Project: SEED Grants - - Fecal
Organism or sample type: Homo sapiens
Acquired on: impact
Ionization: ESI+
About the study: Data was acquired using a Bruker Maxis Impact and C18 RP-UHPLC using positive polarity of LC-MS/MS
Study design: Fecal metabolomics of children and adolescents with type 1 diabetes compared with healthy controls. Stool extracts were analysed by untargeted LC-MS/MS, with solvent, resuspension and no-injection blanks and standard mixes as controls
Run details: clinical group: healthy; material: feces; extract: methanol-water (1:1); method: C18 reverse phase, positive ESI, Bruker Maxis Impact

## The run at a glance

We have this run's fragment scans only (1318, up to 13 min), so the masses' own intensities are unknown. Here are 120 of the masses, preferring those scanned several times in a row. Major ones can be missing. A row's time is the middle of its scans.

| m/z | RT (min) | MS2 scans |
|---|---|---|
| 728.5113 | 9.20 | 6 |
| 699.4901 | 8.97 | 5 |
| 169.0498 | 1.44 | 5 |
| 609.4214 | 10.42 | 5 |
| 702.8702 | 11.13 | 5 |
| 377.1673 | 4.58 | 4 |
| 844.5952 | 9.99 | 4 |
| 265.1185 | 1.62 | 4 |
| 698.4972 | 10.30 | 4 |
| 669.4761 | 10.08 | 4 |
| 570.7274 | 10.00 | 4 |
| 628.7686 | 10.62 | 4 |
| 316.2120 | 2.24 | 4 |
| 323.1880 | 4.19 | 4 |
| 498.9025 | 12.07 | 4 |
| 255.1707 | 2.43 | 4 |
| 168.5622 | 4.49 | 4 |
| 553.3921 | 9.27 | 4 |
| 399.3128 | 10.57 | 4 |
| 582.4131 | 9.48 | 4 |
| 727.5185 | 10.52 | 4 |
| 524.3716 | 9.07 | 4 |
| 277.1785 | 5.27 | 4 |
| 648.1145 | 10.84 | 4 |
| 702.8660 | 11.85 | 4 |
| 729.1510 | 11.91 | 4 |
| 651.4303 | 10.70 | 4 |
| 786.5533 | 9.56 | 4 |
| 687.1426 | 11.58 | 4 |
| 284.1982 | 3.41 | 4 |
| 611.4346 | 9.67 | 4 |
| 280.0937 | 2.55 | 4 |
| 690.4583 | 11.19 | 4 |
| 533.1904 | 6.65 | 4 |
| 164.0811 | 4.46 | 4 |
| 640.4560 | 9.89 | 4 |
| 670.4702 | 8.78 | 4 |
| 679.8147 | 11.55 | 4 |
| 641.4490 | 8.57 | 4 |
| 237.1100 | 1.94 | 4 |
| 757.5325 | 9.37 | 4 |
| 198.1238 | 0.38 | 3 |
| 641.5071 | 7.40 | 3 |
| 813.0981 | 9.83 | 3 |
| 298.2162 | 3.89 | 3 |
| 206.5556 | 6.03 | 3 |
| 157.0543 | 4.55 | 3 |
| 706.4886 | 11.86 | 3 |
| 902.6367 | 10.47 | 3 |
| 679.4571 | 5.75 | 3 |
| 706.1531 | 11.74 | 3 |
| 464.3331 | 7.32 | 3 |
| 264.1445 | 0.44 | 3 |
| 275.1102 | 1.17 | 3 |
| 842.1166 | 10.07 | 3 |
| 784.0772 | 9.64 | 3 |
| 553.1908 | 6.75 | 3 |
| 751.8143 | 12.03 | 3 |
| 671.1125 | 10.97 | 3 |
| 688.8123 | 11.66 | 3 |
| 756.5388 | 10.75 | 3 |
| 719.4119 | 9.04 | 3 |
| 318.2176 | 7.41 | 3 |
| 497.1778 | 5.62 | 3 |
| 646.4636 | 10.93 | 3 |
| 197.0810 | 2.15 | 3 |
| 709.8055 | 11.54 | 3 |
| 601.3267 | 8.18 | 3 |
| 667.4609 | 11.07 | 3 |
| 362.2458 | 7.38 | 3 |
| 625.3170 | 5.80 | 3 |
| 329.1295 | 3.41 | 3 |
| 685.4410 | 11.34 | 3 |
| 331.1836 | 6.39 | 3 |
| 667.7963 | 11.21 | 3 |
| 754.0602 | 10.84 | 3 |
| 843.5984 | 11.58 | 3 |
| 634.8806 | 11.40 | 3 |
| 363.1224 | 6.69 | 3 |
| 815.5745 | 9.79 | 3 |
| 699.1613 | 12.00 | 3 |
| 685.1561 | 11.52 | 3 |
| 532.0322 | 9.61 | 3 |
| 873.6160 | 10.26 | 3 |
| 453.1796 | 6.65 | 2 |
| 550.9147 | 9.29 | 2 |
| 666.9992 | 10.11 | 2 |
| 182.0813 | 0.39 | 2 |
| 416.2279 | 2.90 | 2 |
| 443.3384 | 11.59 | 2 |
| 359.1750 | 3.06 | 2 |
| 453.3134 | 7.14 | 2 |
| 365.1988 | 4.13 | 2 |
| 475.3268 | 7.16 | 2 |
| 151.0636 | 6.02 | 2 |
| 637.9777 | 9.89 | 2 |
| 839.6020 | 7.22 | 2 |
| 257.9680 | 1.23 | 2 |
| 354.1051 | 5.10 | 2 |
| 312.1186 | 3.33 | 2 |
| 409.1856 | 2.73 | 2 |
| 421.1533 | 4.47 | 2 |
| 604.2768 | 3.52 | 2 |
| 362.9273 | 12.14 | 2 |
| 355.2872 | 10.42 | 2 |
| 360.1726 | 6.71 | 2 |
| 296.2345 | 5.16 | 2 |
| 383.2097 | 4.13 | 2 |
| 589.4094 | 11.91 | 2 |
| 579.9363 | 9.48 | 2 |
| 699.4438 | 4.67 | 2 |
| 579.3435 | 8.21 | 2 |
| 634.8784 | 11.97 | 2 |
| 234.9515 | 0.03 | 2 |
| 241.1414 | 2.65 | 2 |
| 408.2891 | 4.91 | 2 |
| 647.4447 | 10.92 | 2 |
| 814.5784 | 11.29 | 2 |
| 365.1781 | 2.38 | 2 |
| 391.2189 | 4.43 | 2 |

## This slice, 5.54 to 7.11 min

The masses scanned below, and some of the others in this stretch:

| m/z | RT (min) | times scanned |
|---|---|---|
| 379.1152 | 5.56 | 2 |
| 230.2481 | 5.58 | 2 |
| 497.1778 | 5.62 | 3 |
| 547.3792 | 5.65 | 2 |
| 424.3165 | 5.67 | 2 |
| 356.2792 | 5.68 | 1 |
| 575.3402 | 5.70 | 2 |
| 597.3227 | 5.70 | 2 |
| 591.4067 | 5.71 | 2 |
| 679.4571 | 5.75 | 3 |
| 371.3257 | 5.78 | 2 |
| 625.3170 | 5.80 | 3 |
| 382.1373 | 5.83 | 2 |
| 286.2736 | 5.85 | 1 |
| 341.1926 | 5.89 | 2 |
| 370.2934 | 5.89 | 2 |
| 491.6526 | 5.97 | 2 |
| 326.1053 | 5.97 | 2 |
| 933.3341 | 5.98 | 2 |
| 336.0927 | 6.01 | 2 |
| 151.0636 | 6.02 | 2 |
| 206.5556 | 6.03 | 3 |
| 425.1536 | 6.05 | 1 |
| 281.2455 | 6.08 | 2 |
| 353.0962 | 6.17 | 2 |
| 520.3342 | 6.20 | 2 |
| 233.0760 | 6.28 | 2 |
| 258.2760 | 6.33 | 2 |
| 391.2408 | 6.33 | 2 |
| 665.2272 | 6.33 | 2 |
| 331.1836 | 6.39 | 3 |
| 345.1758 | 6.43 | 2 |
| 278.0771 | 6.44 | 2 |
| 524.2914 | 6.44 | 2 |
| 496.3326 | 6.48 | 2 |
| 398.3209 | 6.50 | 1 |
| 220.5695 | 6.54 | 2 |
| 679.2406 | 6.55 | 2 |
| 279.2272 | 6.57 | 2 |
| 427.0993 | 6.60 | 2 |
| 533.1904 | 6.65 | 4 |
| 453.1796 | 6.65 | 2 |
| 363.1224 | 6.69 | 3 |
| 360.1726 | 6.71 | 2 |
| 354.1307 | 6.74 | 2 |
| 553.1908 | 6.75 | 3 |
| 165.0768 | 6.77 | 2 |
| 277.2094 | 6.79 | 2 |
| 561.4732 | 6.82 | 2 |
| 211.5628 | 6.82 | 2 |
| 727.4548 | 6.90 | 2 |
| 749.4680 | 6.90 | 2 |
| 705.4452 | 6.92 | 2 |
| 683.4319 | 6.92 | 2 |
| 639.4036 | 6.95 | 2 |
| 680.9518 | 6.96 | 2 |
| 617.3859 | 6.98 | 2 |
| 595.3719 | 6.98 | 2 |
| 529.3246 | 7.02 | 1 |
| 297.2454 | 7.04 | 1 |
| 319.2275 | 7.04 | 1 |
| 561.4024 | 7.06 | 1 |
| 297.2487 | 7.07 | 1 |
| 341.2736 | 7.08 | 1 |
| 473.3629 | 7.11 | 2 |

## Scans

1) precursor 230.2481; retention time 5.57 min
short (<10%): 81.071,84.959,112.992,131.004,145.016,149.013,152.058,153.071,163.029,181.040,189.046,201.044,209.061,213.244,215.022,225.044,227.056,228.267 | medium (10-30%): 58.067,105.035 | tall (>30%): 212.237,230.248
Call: Ion formula C14H32NO+; adduct and structure open. Confidence 0.91.
Peak formulas, by exact mass: m/z 58.067 C3H8N+; m/z 81.071 C6H9+; m/z 212.237 C14H30N+ (loss of H2O); m/z 230.248 precursor

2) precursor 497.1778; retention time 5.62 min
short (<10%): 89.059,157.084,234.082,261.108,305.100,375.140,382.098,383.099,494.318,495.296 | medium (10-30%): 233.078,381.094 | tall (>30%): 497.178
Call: C25H30NaO9+; most likely C25H30O9 as [M+Na]+. No structure assigned. Confidence 0.92.
Peak formulas, by exact mass: m/z 157.084 C6H14NaO3+; m/z 233.078 C11H14NaO4+; m/z 261.108 C13H18NaO4+; m/z 381.094 C19H18NaO7+; m/z 497.178 precursor

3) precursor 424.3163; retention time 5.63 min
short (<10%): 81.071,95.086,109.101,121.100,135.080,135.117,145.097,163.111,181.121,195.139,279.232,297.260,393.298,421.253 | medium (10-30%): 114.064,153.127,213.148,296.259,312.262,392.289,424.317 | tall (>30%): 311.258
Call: Mass differences fit CH4O to 392.289. Ranked ion formulas (unconfirmed): C23H42N3O4+ 0.18. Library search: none.

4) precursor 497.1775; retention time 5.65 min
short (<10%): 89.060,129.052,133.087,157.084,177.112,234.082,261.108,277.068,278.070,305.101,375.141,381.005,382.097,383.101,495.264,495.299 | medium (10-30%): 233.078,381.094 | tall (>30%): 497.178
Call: C25H30NaO9+; most likely C25H30O9 as [M+Na]+. No structure assigned. Confidence 0.91.
Peak formulas, by exact mass: m/z 129.052 C4H10NaO3+; m/z 233.078 C11H14NaO4+; m/z 261.108 C13H18NaO4+; m/z 277.068 C12H14NaO6+; m/z 381.094 C19H18NaO7+; m/z 497.178 precursor

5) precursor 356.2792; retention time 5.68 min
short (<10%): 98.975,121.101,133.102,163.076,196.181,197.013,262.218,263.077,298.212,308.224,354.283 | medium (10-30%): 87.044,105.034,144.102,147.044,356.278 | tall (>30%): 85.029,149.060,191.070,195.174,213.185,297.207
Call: acylcarnitine; CAR 13:1; C20H37NO4; [M+H]+.
Peak formulas, by exact mass: m/z 85.029 C4H5O2+; m/z 87.044 C4H7O2+; m/z 105.034 C7H5O+; m/z 121.101 C9H13+; m/z 133.102 C10H13+; m/z 144.102 C7H14NO2+; m/z 147.044 C9H7O2+; m/z 149.060 C9H9O2+; m/z 163.076 C10H11O2+; m/z 195.174 C13H23O+; m/z 213.185 C13H25O2+; m/z 262.218 C17H28NO+; m/z 297.207 C17H29O4+ (loss of C3H9N); m/z 308.224 C18H30NO3+; m/z 356.278 precursor

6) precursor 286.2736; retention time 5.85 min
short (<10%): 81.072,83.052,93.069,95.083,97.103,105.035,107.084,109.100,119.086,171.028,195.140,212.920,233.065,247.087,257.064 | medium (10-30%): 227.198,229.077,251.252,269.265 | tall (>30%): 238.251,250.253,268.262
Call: C17H36NO2+; most likely C17H35NO2 as [M+H]+. No structure assigned. Confidence 0.90.
Peak formulas, by exact mass: m/z 81.072 C6H9+; m/z 93.069 C7H9+; m/z 97.103 C7H13+; m/z 107.084 C8H11+; m/z 109.100 C8H13+; m/z 119.086 C9H11+; m/z 238.251 C16H32N+ (loss of CH4O2); m/z 250.253 C17H32N+ (loss of 2 H2O); m/z 268.262 C17H34NO+ (loss of H2O)

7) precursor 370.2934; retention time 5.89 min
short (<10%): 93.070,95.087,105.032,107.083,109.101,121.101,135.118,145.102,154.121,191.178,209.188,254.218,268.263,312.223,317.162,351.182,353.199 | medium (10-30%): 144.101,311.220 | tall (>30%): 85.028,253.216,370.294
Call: Tentative composition C21H40NO4+. The call may need more than this one scan. Confidence 0.68.
Peak formulas, by exact mass: m/z 85.028 C4H5O2+; m/z 93.070 C7H9+; m/z 95.087 C7H11+; m/z 109.101 C8H13+; m/z 121.101 C9H13+; m/z 135.118 C10H15+; m/z 144.101 C7H14NO2+; m/z 154.121 C9H16NO+; m/z 191.178 C14H23+; m/z 253.216 C16H29O2+; m/z 268.263 C17H34NO+; m/z 311.220 C18H31O4+ (loss of C3H9N); m/z 370.294 precursor

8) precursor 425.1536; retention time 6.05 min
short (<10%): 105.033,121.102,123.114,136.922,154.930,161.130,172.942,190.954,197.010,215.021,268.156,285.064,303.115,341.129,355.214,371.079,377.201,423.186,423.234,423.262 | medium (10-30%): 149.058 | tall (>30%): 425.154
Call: Ranked ion formulas (unconfirmed): C17H26N2NaO9+ 0.09. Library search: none.

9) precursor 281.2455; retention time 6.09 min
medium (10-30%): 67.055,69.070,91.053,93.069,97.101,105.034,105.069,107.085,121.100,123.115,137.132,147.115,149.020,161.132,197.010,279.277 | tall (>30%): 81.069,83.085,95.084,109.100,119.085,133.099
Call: Tentative composition C18H33O2+. A better scan would help confirm this. Confidence 0.86.
Peak formulas, by exact mass: m/z 67.055 C5H7+; m/z 69.070 C5H9+; m/z 81.069 C6H9+; m/z 83.085 C6H11+; m/z 91.053 C7H7+; m/z 93.069 C7H9+; m/z 95.084 C7H11+; m/z 97.101 C7H13+; m/z 105.069 C8H9+; m/z 107.085 C8H11+; m/z 109.100 C8H13+; m/z 119.085 C9H11+; m/z 121.100 C9H13+; m/z 137.132 C10H17+

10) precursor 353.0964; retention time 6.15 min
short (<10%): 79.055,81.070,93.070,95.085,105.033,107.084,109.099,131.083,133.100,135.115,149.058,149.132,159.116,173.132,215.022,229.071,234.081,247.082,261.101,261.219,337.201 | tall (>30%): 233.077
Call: C18H18NaO6+; most likely C18H18O6 as [M+Na]+. No structure assigned. A better scan would help confirm this. Confidence 0.81.
Peak formulas, by exact mass: m/z 233.077 C11H14NaO4+
Possible structures for C18H18O6 [M+Na]+ (probability): O=C(OCCOCCOC(=O)c1ccccc1O)c1ccccc1 (in silico), p=18%; other, p=82%

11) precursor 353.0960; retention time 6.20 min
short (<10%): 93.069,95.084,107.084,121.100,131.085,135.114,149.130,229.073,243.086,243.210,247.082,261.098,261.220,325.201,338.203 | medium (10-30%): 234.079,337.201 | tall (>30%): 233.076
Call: Tentative composition C18H18NaO6+. A better scan would help confirm this.

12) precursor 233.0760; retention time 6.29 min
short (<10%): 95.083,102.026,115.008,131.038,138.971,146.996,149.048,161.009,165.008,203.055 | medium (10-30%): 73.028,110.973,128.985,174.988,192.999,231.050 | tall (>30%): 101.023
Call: Tentative composition C11H14NaO4+. Another ion of the same compound would help confirm this. Confidence 0.53.
Peak formulas, by exact mass: m/z 73.028 C3H5O2+

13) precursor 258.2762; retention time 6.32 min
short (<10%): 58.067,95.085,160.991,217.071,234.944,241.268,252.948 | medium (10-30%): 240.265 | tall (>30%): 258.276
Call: Mass differences fit H2O to 240.265. Low-mass fragments fit 58.067 C3H8N+. No formula scored well. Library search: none.

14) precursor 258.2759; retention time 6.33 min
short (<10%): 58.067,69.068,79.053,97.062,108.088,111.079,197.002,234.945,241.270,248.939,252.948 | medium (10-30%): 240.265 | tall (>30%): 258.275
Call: Mass differences fit H2O to 240.265. Low-mass fragments fit 58.067 C3H8N+. No formula scored well. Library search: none.

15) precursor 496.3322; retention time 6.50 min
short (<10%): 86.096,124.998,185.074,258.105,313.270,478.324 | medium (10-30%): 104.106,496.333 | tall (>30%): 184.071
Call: Low-mass fragments fit 104.106 C5H14NO+, 86.096 C5H12N+. No formula scored well. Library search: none.

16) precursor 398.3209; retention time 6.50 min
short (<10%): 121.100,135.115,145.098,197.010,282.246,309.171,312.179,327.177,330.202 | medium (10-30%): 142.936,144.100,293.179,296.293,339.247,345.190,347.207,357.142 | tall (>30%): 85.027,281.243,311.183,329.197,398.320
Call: Mass differences fit C3H9N to 339.247. No formula scored well. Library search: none.

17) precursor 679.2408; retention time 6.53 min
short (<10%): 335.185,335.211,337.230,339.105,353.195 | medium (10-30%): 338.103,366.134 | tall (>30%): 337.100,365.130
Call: Ranked ion formulas (unconfirmed): C36H39O13+ 0.22. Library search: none.

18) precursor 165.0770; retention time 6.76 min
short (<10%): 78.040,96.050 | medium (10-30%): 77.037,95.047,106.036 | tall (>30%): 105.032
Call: Ranked ion formulas (unconfirmed): C7H9N4O+ 0.83. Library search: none.

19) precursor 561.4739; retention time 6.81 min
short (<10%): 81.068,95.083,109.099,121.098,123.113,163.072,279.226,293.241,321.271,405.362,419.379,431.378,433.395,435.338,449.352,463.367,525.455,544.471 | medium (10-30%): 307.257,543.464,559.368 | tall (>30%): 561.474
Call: Mass differences fit H2O to 543.464, 2 H2O to 525.455. No formula scored well. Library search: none.

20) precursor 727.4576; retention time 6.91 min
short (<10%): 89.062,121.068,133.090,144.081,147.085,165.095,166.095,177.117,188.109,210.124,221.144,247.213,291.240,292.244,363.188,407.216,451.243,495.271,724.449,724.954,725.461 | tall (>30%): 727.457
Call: Tentative composition C37H68NaO12+. Another ion of the same compound would help confirm this.

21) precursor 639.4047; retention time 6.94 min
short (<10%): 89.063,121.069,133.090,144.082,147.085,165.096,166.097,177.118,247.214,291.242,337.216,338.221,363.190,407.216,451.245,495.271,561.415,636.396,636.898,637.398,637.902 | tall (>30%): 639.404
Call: Tentative composition C33H60NaO10+. Another ion of the same compound would help confirm this.

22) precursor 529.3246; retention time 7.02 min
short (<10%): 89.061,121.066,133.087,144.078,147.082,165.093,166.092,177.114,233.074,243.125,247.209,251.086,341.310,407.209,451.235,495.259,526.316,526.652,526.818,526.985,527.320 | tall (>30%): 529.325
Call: Ion formula C26H51NaO7P+; adduct and structure open. Another ion of the same compound would help confirm this.

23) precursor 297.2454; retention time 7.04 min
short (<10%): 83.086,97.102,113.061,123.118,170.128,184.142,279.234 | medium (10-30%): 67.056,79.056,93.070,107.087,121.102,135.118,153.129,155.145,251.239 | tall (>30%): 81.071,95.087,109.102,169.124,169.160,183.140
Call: Ion formula C18H33O3+; adduct and structure open. Confidence 1.00.
Peak formulas, by exact mass: m/z 67.056 C5H7+; m/z 79.056 C6H7+; m/z 81.071 C6H9+; m/z 83.086 C6H11+; m/z 93.070 C7H9+; m/z 95.087 C7H11+; m/z 97.102 C7H13+; m/z 107.087 C8H11+; m/z 109.102 C8H13+; m/z 113.061 C6H9O2+; m/z 121.102 C9H13+; m/z 123.118 C9H15+; m/z 135.118 C10H15+; m/z 153.129 C10H17O+; m/z 155.145 C10H19O+; m/z 169.124 C10H17O2+; m/z 169.160 C11H21O+; m/z 183.140 C11H19O2+; m/z 251.239 C17H31O+ (loss of CH2O2); m/z 279.234 C18H31O2+ (loss of H2O)

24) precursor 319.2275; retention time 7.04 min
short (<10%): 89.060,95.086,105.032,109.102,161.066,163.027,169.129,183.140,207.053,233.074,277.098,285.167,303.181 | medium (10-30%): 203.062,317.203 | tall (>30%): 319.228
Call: Tentative composition C20H31O3+. A better scan would help confirm this.

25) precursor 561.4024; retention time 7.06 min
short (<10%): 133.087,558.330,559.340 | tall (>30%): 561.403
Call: Tentative composition C28H58NaO9+. A better scan would help confirm this.

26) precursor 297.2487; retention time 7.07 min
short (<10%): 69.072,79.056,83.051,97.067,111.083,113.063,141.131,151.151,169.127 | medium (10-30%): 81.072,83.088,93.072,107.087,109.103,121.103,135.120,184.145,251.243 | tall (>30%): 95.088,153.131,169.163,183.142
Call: Mass differences fit CH2O2 to 251.243. Low-mass fragments fit 93.072 C7H9+, 81.072 C6H9+, 79.056 C6H7+. No formula scored well. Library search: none.

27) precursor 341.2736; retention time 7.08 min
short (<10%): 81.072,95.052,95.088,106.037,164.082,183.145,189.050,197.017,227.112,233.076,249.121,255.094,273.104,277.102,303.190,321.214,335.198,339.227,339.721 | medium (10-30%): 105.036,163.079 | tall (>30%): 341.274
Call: Low-mass fragments fit 95.088 C7H11+, 81.072 C6H9+. No formula scored well. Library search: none.

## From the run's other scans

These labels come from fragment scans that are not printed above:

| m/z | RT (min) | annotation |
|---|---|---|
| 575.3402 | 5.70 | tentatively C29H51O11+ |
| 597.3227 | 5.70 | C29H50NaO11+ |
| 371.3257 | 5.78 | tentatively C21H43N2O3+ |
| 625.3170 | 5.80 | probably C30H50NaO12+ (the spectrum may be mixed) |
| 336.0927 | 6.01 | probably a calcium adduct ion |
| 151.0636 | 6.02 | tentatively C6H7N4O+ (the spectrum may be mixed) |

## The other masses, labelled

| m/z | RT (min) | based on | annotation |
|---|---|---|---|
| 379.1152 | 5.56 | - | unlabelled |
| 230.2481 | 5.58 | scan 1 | C14H32NO+ |
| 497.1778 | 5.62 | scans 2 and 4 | probably C25H30O9 [M+Na]+ |
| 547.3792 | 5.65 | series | probably an ethoxylated polymer, one of a series 44.026 Da apart in neutral mass |
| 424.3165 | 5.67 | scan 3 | unlabelled |
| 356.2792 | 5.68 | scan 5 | CAR 13:1, C20H37NO4 [M+H]+ |
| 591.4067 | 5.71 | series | probably an ethoxylated polymer, one of a series 44.026 Da apart in neutral mass |
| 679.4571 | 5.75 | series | probably an ethoxylated polymer, one of a series 44.026 Da apart in neutral mass |
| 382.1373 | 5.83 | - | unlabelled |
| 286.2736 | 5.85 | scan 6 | probably C17H35NO2 [M+H]+ |
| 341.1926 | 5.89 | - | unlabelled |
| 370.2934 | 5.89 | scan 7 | tentatively C21H40NO4+ |
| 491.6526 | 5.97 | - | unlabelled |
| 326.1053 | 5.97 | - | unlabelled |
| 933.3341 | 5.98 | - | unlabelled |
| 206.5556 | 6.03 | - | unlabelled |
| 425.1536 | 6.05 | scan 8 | unlabelled |
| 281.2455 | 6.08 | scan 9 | tentatively C18H33O2+ |
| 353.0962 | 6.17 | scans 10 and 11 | probably C18H18O6 [M+Na]+ |
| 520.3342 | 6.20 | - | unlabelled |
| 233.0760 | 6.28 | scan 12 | tentatively C11H14NaO4+ |
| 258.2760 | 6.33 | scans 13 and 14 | unlabelled |
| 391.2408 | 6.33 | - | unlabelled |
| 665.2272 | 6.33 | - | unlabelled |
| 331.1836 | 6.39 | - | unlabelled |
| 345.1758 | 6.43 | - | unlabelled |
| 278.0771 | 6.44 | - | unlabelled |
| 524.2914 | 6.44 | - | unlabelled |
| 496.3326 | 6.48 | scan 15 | unlabelled |
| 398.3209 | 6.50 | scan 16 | unlabelled |
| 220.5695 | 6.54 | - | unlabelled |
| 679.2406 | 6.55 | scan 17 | unlabelled |
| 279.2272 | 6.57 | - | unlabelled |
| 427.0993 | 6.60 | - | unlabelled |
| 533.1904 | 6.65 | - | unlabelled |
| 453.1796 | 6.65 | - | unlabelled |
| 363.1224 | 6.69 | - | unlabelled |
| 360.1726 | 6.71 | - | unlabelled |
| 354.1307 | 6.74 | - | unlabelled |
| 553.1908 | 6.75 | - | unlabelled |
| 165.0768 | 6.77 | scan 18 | unlabelled |
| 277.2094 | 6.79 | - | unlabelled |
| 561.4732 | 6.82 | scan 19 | unlabelled |
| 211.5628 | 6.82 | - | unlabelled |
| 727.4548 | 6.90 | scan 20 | tentatively C37H68NaO12+, in a PEG-type series, so probably a contaminant |
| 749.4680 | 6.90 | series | probably an ethoxylated polymer, one of a series 44.026 Da apart in neutral mass |
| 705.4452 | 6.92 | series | probably an ethoxylated polymer, one of a series 44.026 Da apart in neutral mass |
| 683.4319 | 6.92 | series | probably an ethoxylated polymer, one of a series 44.026 Da apart in neutral mass |
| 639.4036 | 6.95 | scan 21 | tentatively C33H60NaO10+ |
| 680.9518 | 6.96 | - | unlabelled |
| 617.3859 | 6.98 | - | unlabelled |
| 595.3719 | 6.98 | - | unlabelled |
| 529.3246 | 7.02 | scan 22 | probably C26H51NaO7P+ |
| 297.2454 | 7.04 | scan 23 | C18H33O3+ |
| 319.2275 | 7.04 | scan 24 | tentatively C20H31O3+ |
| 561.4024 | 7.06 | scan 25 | tentatively C28H58NaO9+ |
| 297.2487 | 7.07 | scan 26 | unlabelled |
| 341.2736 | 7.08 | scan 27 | unlabelled |
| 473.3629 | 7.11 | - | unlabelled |